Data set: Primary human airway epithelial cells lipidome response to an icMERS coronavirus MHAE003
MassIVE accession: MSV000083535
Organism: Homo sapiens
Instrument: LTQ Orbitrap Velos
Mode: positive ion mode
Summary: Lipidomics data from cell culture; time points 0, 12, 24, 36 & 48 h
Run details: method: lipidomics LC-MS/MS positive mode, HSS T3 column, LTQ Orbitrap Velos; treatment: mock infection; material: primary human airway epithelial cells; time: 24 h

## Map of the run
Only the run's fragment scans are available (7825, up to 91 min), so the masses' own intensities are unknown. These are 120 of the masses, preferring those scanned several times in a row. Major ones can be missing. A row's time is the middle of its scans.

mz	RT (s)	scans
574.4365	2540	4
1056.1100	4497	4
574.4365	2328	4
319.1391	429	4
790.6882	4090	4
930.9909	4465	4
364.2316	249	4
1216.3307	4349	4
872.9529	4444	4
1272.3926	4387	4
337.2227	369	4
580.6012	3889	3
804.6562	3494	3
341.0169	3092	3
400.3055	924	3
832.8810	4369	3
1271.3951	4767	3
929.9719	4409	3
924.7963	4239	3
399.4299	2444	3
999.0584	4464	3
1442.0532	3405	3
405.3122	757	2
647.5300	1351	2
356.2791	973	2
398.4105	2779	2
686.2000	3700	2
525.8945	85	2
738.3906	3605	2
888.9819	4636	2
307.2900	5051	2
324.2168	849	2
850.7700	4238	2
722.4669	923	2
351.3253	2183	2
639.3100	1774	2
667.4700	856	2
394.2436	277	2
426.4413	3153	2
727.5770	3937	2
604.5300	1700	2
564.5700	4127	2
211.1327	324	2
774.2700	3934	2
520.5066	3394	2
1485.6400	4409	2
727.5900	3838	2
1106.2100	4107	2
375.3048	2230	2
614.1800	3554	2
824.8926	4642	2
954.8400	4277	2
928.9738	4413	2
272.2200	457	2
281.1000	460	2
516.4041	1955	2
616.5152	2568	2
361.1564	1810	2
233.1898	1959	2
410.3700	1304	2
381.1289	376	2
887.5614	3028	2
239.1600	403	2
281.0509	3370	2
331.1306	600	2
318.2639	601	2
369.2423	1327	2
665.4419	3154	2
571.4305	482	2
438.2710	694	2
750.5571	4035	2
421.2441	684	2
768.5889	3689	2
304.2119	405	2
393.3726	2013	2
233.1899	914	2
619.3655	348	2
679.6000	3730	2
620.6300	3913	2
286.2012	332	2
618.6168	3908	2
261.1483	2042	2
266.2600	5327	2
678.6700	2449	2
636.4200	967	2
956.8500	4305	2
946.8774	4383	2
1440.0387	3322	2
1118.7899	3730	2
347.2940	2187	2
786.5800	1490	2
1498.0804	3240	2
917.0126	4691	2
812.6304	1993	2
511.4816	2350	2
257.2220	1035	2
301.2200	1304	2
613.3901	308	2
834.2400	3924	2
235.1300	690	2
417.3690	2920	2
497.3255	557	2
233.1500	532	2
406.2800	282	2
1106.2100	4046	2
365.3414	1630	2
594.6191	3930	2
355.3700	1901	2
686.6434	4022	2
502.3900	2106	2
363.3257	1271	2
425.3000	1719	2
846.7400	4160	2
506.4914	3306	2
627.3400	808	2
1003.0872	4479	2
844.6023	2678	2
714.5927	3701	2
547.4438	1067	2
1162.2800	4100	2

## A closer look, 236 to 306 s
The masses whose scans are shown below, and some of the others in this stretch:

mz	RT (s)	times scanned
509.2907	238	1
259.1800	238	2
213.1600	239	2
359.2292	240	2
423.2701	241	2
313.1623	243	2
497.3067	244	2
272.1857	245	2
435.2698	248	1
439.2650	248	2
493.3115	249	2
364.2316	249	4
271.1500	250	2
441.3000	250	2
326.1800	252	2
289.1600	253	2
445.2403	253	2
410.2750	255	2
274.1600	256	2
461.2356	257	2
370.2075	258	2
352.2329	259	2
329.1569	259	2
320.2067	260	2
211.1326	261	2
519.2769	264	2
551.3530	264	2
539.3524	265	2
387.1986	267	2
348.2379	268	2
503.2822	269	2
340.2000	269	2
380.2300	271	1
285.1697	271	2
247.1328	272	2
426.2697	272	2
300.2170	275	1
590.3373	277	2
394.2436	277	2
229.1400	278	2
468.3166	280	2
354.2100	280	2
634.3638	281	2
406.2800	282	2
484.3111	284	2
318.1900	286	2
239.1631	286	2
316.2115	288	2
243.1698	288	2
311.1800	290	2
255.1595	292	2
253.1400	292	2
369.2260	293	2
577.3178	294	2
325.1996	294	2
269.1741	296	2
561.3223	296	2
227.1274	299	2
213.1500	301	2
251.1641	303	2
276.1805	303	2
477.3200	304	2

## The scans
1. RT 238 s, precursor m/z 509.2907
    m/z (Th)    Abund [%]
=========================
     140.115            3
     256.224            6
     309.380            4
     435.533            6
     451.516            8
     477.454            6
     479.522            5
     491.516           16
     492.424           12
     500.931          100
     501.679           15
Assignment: The ion is C22H46NaO11+. Another ion of the same compound would help confirm this.

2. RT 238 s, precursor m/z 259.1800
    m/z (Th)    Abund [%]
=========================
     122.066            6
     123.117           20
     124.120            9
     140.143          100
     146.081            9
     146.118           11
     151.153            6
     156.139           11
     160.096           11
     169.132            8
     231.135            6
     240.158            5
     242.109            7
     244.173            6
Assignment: Best ion formula, uncertain: C16H23N2O+. Estimated probability 0.83.
Peaks: 123.117 C9H15+ (C7H8N2O lost) | 140.143 C9H18N+ (C7H5NO lost) | 156.139 C9H18NO+ (C7H5N lost)

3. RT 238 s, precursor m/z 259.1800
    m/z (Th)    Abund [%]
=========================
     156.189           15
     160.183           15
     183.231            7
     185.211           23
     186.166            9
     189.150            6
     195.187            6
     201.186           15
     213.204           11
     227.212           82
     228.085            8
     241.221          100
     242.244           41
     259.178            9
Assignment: Best ion formula, uncertain: C16H23N2O+. A better scan would help confirm this. Much of the strong signal is not assigned to this ion.

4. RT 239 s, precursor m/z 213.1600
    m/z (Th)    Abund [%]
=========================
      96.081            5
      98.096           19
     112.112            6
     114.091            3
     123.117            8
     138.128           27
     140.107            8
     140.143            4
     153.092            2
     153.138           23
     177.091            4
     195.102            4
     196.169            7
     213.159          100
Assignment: Best ion formula, uncertain: C11H21N2O2+. Estimated probability 0.73.
Peaks: 96.081 C6H10N+ (C5H11NO2 lost) | 98.096 C6H12N+ (C5H9NO2 lost) | 112.112 C7H14N+ (C4H7NO2 lost) | 114.091 C6H12NO+ (C5H9NO lost) | 123.117 C9H15+ (C2H6N2O2 lost) | 138.128 C9H16N+ (C2H5NO2 lost) | 140.107 C8H14NO+ (C3H7NO lost) | 140.143 C9H18N+ (C2H3NO2 lost) | 153.092 C9H13O2+ (C2H8N2 lost) | 153.138 C9H17N2+ (C2H4O2 lost) | 213.159 C11H21N2O2+ precursor

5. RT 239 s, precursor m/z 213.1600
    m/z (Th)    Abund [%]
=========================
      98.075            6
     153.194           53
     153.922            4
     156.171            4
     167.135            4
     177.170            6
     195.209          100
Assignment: Best ion formula, uncertain: C11H21N2O2+. A better scan would help confirm this. Much of the strong signal is not assigned to this ion.

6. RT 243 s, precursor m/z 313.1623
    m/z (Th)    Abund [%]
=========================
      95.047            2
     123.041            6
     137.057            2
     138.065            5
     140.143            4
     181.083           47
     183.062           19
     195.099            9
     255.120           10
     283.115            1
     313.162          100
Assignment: Ion C14H26NaO6+, likely [M+Na]+ of C14H26O6; structure open. Estimated probability 0.88.
Peaks: 123.041 C5H8NaO2+ (C9H18O4 lost) | 137.057 C6H10NaO2+ (C8H16O4 lost) | 181.083 C8H14NaO3+ (C6H12O3 lost) | 183.062 C7H12NaO4+ (C7H14O2 lost) | 195.099 C9H16NaO3+ (C5H10O3 lost) | 255.120 C11H20NaO5+ (C3H6O lost) | 313.162 C14H26NaO6+ precursor

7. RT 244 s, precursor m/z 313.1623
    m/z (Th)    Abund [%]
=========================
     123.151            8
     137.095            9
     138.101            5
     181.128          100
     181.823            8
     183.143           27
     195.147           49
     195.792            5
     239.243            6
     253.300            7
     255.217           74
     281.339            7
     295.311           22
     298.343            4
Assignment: Best ion formula, uncertain: C14H26NaO6+. A better scan would help confirm this. Much of the strong signal is not assigned to this ion.

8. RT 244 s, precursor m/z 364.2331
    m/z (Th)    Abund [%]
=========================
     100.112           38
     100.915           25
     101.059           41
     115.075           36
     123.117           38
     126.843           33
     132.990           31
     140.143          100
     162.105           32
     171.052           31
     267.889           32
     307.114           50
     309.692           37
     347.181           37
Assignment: Best ion formula, uncertain: C17H34NO7+. A better scan would help confirm this. Estimated probability 0.87.
Peaks: 101.059 C5H9O2+ | 115.075 C6H11O2+ | 123.117 C9H15+ | 162.105 C11H14O+• | 171.052 C7H9NO4+•

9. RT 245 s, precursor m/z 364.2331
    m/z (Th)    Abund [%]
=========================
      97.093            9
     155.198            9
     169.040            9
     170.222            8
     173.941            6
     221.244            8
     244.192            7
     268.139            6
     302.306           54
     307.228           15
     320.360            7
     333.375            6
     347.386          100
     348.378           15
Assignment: Best ion formula, uncertain: C17H34NO7+. A better scan would help confirm this. Much of the strong signal is not assigned to this ion.

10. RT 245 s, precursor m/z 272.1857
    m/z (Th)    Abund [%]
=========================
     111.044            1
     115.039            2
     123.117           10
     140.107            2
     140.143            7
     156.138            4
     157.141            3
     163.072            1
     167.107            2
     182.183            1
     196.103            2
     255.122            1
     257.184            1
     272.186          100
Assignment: Best ion formula, uncertain: C14H26NO4+. A better scan would help confirm this. Estimated probability 0.74.
Peaks: 111.044 C6H7O2+ (C8H19NO2 lost) | 115.039 C5H7O3+ (C9H19NO lost) | 123.117 C9H15+ (C5H11NO4 lost) | 140.107 C8H14NO+ (C6H12O3 lost) | 140.143 C9H18N+ (C5H8O4 lost) | 156.138 C9H18NO+ (C5H8O3 lost) | 167.107 C10H15O2+ (C4H11NO2 lost) | 272.186 C14H26NO4+ precursor

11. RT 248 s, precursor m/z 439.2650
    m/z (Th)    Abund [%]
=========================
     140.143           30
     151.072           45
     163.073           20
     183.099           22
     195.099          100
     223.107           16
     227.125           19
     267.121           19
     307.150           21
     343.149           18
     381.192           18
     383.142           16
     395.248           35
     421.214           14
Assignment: Fragments with one fitting formula: 140.143 C9H18N+.

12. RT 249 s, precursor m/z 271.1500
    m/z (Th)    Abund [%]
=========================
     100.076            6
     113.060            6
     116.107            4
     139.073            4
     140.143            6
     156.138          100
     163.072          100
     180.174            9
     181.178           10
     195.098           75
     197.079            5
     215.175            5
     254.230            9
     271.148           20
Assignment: Unassigned.

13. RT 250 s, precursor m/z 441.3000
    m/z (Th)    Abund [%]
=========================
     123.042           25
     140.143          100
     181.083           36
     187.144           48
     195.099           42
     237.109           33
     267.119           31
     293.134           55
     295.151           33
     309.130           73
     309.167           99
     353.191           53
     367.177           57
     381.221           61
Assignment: Best ion formula, uncertain: C29H37N4+.

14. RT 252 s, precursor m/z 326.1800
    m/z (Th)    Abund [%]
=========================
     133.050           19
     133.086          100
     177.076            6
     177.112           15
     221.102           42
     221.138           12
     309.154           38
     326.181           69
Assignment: Tentatively 1,3,6,9,12,15,18-heptaoxacycloicosan-2-one, O=C1OCCOCCOCCOCCOCCOCCO1 (C13H24O8, [M+NH4]+). Estimated probability 0.70.
Chance of each structure for C13H24O8 [M+NH4]+: 1,3,6,9,12,15,18-heptaoxacycloicosan-2-one, O=C1OCCOCCOCCOCCOCCOCCO1, p=0.70 | 1,4,7,10,13,16-hexaoxacyclooctadecane-2-carboxylic acid, O=C(O)C1COCCOCCOCCOCCOCCO1, p=0.05 | something else, p=0.25
Peaks: 133.050 C5H9O4+ (C8H19NO4 lost) | 133.086 C6H13O3+ (C7H15NO5 lost) | 177.076 C7H13O5+ (C6H15NO3 lost) | 177.112 C8H17O4+ (C5H11NO4 lost) | 221.102 C9H17O6+ (C4H11NO2 lost) | 221.138 C10H21O5+ (C3H7NO3 lost) | 309.154 C13H25O8+ (NH3 lost) | 326.181 C13H28NO8+ precursor

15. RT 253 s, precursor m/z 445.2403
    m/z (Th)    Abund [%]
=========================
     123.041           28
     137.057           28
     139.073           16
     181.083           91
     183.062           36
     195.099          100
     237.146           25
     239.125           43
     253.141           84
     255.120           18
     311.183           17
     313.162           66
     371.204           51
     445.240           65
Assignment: Best ion formula, uncertain: C20H38NaO9+. Estimated probability 0.69.
Peaks: 123.041 C5H8NaO2+ | 137.057 C6H10NaO2+ | 139.073 C6H12NaO2+ | 181.083 C8H14NaO3+ | 183.062 C7H12NaO4+ | 195.099 C9H16NaO3+ | 237.146 C12H22NaO3+ | 239.125 C11H20NaO4+ | 253.141 C12H22NaO4+ (C8H16O5 lost) | 255.120 C11H20NaO5+ (C9H18O4 lost) | 311.183 C15H28NaO5+ (C5H10O4 lost) | 313.162 C14H26NaO6+ (C6H12O3 lost) | 445.240 C20H38NaO9+ precursor

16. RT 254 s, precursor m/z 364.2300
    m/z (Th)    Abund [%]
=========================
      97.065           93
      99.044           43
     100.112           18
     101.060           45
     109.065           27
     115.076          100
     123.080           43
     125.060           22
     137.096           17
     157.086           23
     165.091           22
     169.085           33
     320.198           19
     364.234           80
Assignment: Ion C17H34NO7+, likely [M+NH4]+ of C17H30O7; structure open. Estimated probability 0.73.
Peaks: 97.065 C6H9O+ | 99.044 C5H7O2+ | 101.060 C5H9O2+ | 109.065 C7H9O+ | 115.076 C6H11O2+ | 123.080 C8H11O+ | 125.060 C7H9O2+ | 137.096 C9H13O+ | 157.086 C8H13O3+ | 165.091 C10H13O2+ | 169.085 C9H13O3+ | 364.234 C17H34NO7+ precursor

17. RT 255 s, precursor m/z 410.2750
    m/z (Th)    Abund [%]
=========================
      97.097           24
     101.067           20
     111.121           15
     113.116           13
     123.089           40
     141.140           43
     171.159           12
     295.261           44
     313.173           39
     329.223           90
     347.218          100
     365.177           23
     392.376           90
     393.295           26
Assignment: Best ion formula, uncertain: C19H40NO8+. A better scan would help confirm this. Much of the strong signal is not assigned to this ion.

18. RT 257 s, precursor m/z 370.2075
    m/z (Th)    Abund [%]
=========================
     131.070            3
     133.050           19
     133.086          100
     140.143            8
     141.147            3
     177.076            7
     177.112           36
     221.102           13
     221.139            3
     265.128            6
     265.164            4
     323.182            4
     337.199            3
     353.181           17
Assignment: Mass differences fit NH3 to 353.181. Fragments with one fitting formula: 140.143 C9H18N+. Ranked ion formulas (unconfirmed): C15H32NO9+ 0.30.

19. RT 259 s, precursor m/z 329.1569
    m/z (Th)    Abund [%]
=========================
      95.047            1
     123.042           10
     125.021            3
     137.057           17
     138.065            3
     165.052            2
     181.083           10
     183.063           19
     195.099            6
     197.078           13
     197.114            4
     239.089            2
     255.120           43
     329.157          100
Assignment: Ranked ion formulas (unconfirmed): C14H26NaO7+ 0.13.

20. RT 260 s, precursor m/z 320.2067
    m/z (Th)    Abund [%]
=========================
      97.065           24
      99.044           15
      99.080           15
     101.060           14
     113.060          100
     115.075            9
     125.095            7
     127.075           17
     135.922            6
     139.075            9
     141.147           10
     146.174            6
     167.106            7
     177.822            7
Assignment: Ion C15H30NO6+, likely [M+NH4]+ of C15H26O6; structure open. Estimated probability 0.74.
Peaks: 97.065 C6H9O+ | 99.044 C5H7O2+ | 99.080 C6H11O+ | 101.060 C5H9O2+ | 113.060 C6H9O2+ | 115.075 C6H11O2+ | 125.095 C8H13O+ (C7H17NO5 lost) | 127.075 C7H11O2+ (C8H19NO4 lost) | 139.075 C8H11O2+ | 167.106 C10H15O2+

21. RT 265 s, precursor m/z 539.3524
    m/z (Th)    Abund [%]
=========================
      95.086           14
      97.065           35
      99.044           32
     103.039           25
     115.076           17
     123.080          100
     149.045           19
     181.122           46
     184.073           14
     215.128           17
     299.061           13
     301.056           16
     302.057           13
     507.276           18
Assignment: Fragments with one fitting formula: 103.039 C4H7O3+, 95.086 C7H11+. Ranked ion formulas (unconfirmed): C25H51N2O10+ 0.09.

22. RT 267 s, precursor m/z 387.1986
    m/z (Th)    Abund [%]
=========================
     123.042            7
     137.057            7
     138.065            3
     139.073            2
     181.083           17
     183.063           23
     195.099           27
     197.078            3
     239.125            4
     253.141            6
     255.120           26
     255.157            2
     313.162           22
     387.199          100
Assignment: Ion C17H32NaO8+, likely [M+Na]+ of C17H32O8; structure open. Estimated probability 0.86.
Peaks: 123.042 C5H8NaO2+ | 137.057 C6H10NaO2+ | 139.073 C6H12NaO2+ | 181.083 C8H14NaO3+ | 183.063 C7H12NaO4+ | 195.099 C9H16NaO3+ (C8H16O5 lost) | 197.078 C8H14NaO4+ (C9H18O4 lost) | 239.125 C11H20NaO4+ (C6H12O4 lost) | 253.141 C12H22NaO4+ (C5H10O4 lost) | 255.120 C11H20NaO5+ (C6H12O3 lost) | 255.157 C12H24NaO4+ (C5H8O4 lost) | 387.199 C17H32NaO8+ precursor

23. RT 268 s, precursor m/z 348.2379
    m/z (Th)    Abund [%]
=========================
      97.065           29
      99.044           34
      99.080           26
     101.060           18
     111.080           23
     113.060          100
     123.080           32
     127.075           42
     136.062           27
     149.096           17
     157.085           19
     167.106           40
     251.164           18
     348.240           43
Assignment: Best ion formula, uncertain: C17H34NO6+. Estimated probability 0.78.
Peaks: 97.065 C6H9O+ | 99.044 C5H7O2+ | 99.080 C6H11O+ | 101.060 C5H9O2+ | 111.080 C7H11O+ | 113.060 C6H9O2+ | 123.080 C8H11O+ | 127.075 C7H11O2+ | 149.096 C10H13O+ | 157.085 C8H13O3+ (C9H21NO3 lost) | 167.106 C10H15O2+ | 251.164 C15H23O3+ | 348.240 C17H34NO6+ precursor

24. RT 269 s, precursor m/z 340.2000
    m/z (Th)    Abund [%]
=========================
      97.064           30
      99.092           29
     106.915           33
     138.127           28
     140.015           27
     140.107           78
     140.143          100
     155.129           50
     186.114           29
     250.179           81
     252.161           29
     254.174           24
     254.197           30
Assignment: Fragments with one fitting formula: 140.143 C9H18N+, 99.092 C5H11N2+. Ranked ion formulas (unconfirmed): C20H26N3O2+ 0.37.

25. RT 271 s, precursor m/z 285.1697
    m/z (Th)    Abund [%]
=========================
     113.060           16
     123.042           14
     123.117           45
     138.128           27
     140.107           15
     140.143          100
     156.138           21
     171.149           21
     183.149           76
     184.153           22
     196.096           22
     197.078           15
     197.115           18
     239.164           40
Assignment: Mass differences fit CH2O2 to 239.164, C6H10O5 to 123.117. Fragments with one fitting formula: 140.143 C9H18N+, 138.128 C9H16N+, 123.117 C9H15+. Ranked ion formulas (unconfirmed): C16H21N4O+ 0.40.

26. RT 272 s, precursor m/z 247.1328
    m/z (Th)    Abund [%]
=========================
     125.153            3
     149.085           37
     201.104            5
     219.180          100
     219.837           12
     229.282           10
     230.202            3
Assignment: The ion is C15H19O3+. A better scan would help confirm this. Much of the strong signal is not assigned to this ion.

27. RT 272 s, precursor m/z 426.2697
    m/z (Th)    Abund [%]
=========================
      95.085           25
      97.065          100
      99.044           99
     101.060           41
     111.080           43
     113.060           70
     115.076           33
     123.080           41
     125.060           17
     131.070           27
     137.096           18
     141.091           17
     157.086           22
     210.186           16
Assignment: Ion C19H40NO9+, likely [M+NH4]+ of C19H36O9; structure open. Estimated probability 0.83.
Peaks: 95.085 C7H11+ | 97.065 C6H9O+ | 99.044 C5H7O2+ | 101.060 C5H9O2+ | 111.080 C7H11O+ | 113.060 C6H9O2+ | 115.076 C6H11O2+ | 123.080 C8H11O+ | 125.060 C7H9O2+ | 131.070 C6H11O3+ | 137.096 C9H13O+ | 141.091 C8H13O2+ | 157.086 C8H13O3+ | 210.186 C13H24NO+

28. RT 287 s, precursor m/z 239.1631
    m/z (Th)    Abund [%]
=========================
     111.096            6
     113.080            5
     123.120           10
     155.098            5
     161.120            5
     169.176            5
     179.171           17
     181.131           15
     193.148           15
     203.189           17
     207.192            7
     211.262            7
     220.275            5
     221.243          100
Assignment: Best ion formula, uncertain: C14H23O3+. A better scan would help confirm this. Much of the strong signal is not assigned to this ion.

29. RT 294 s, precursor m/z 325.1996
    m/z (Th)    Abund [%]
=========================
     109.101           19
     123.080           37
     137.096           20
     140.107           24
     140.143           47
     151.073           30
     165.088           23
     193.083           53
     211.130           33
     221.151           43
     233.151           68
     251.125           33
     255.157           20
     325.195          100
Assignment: Fragments with one fitting formula: 140.143 C9H18N+, 109.101 C8H13+.

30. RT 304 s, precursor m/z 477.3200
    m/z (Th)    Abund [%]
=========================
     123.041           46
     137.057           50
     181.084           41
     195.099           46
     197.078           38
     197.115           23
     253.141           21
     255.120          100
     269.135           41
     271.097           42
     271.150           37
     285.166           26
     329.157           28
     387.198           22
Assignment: Best ion formula, uncertain: C28H45O6+. A better scan would help confirm this. Much of the strong signal is not assigned to this ion.

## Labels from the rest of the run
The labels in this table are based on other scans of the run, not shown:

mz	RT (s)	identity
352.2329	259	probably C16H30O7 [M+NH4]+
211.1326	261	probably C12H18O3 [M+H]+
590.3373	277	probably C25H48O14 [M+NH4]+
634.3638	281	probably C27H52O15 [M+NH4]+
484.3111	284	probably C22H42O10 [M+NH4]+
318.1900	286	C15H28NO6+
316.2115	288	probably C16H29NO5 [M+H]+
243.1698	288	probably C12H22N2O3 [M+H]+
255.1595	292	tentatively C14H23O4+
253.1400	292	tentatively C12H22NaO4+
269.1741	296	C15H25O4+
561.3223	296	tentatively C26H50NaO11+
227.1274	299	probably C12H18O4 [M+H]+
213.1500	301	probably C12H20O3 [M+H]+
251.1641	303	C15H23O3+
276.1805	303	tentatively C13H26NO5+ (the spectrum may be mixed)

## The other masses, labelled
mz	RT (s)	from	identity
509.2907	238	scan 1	probably C22H46NaO11+
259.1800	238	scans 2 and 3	tentatively C16H23N2O+
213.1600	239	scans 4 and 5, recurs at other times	tentatively C11H21N2O2+ (perhaps background, or a peak's tail)
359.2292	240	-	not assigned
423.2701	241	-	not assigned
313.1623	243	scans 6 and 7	probably C14H26O6 [M+Na]+
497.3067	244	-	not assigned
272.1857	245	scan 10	tentatively C14H26NO4+
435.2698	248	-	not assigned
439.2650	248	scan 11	not assigned
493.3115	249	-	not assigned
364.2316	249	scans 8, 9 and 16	probably C17H30O7 [M+NH4]+
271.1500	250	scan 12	not assigned
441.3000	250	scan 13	tentatively C29H37N4+
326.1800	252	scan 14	tentatively 1,3,6,9,12,15,18-heptaoxacycloicosan-2-one, C13H24O8 [M+NH4]+, usually a lab contaminant
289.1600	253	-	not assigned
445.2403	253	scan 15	tentatively C20H38NaO9+
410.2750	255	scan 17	tentatively C19H40NO8+ (the spectrum may be mixed)
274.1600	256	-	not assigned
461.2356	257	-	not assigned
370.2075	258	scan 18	not assigned
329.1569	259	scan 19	not assigned
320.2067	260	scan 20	probably C15H26O6 [M+NH4]+
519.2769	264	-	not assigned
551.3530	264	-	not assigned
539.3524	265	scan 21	not assigned
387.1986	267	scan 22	probably C17H32O8 [M+Na]+
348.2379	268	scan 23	tentatively C17H34NO6+
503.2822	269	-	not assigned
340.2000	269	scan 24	not assigned
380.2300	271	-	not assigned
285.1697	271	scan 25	not assigned
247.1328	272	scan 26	probably C15H19O3+ (the spectrum may be mixed)
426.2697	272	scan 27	probably C19H36O9 [M+NH4]+
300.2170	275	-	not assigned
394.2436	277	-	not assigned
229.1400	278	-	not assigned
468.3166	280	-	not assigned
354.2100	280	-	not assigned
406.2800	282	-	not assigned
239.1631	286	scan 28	tentatively C14H23O3+ (the spectrum may be mixed)
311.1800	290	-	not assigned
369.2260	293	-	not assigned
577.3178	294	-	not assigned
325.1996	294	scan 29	not assigned
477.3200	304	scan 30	tentatively C28H45O6+ (the spectrum may be mixed)